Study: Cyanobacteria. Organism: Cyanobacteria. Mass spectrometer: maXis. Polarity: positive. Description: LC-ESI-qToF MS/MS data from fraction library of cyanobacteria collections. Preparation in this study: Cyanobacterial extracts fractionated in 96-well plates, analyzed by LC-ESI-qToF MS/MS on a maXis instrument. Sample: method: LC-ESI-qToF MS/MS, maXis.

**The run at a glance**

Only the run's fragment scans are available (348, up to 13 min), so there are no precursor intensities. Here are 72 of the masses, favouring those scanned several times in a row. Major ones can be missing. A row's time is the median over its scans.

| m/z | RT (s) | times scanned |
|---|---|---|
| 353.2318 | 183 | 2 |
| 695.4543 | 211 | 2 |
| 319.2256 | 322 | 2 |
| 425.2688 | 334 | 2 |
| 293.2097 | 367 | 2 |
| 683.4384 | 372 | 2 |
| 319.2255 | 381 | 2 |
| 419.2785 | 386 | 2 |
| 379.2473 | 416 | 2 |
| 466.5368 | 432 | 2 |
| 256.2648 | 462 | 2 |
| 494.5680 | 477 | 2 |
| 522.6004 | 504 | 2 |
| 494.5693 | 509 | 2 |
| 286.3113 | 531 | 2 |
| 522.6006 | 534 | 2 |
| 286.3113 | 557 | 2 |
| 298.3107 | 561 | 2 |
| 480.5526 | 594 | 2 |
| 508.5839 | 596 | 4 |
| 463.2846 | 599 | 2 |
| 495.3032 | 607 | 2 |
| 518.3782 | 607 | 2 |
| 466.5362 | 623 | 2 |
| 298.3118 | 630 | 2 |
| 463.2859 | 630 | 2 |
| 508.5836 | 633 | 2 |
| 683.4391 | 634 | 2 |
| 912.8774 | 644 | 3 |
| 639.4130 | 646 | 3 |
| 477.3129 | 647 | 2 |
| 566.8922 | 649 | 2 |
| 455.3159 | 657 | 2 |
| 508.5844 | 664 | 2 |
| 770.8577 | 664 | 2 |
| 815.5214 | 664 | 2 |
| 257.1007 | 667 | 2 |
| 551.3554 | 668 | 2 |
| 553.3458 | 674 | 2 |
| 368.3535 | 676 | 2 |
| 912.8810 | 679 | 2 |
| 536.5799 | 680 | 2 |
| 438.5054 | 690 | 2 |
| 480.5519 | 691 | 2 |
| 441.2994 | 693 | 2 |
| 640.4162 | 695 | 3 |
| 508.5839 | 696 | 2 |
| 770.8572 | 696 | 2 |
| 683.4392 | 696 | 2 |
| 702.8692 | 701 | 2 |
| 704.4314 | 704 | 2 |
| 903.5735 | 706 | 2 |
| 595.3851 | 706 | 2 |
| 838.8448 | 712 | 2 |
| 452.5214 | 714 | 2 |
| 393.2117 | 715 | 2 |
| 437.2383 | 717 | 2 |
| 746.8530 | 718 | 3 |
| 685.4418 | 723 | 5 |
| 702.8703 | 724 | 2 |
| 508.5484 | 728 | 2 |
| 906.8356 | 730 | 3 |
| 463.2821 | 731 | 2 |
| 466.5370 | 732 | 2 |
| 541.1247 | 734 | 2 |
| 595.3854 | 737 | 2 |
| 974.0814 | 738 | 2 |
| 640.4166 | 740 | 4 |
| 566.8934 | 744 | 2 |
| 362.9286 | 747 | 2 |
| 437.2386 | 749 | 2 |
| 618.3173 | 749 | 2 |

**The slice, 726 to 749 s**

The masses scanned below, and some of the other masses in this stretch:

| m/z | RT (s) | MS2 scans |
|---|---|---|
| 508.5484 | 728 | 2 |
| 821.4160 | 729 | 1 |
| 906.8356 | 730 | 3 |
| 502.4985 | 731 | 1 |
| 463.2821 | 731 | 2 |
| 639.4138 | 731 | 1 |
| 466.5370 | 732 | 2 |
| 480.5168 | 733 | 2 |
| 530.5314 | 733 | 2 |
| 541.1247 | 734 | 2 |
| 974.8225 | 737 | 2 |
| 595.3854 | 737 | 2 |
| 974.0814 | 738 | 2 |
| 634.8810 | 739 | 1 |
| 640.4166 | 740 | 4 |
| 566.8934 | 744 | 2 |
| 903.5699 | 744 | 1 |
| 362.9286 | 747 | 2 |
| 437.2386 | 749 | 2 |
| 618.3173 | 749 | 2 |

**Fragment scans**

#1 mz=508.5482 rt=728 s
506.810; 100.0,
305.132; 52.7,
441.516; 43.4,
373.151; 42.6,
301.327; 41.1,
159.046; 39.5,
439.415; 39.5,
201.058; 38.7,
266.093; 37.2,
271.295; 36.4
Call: Best ion formula, uncertain: C34H70NO+. This scan alone may not settle the call.

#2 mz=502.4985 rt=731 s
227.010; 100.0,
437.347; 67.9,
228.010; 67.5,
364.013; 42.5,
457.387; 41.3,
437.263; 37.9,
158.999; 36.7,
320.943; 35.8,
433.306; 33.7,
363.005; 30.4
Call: Best ion formula, uncertain: C32H65NNaO+. Another ion of the same compound would help confirm this. Much of the strong signal is not assigned to this ion.

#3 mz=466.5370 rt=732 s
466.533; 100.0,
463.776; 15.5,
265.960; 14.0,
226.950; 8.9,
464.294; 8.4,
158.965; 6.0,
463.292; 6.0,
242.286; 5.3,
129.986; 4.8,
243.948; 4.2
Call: Best ion formula, uncertain: C32H68N+. This scan alone may not settle the call.

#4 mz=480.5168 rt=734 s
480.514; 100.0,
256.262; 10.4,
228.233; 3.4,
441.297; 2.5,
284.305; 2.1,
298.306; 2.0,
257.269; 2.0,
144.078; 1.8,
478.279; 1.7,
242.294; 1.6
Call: Best ion formula, uncertain: C32H66NO+. This scan alone may not settle the call.

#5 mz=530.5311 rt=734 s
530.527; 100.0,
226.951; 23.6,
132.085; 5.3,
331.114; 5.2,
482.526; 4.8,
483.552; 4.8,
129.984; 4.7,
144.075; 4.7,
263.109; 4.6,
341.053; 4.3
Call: Best ion formula, uncertain: C34H69NNaO+. Another ion of the same compound would help confirm this.

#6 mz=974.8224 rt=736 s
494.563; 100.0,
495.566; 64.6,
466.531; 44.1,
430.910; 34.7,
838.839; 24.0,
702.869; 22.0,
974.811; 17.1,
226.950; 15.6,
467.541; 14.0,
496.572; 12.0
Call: Best ion formula, uncertain: C63H108NO6+. This scan alone may not settle the call.

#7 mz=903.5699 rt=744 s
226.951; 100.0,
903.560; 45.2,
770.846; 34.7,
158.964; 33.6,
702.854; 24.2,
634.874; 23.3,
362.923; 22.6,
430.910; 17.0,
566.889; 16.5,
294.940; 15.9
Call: Best ion formula, uncertain: C55H75N4O7+. This scan alone may not settle the call. Much of the strong signal is not assigned to this ion.

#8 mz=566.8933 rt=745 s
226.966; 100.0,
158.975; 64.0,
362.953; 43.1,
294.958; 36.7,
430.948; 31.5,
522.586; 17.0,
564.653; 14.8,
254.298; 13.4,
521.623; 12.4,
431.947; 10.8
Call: Reads as salt cluster ion. This scan alone may not settle the call. Estimated probability 0.71.

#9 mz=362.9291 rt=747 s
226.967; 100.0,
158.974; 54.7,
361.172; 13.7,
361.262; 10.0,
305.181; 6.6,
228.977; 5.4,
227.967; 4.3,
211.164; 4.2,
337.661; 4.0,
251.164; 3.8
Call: Reads as salt cluster ion. This scan alone may not settle the call. Estimated probability 0.62.

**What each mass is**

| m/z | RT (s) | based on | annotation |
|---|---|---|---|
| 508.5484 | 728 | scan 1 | tentatively C34H70NO+ |
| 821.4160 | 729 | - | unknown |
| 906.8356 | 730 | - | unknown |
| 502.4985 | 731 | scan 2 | tentatively C32H65NNaO+ (the spectrum may be mixed) |
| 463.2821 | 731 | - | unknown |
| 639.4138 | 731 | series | probably a PEG-type polymer or detergent, one of a series 44.026 Da apart in neutral mass |
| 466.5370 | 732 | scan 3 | tentatively C32H68N+ |
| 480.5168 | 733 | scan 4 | tentatively C32H66NO+ |
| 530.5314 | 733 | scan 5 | tentatively C34H69NNaO+ |
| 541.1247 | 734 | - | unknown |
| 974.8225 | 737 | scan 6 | tentatively C63H108NO6+ |
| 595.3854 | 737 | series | probably a PEG-type polymer or detergent, one of a series 44.026 Da apart in neutral mass |
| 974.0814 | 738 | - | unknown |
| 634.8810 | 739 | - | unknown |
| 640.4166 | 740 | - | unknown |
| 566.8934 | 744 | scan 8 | probably a salt cluster ion |
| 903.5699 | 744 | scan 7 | tentatively C55H75N4O7+ (the spectrum may be mixed) |
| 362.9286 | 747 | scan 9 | probably a salt cluster ion |
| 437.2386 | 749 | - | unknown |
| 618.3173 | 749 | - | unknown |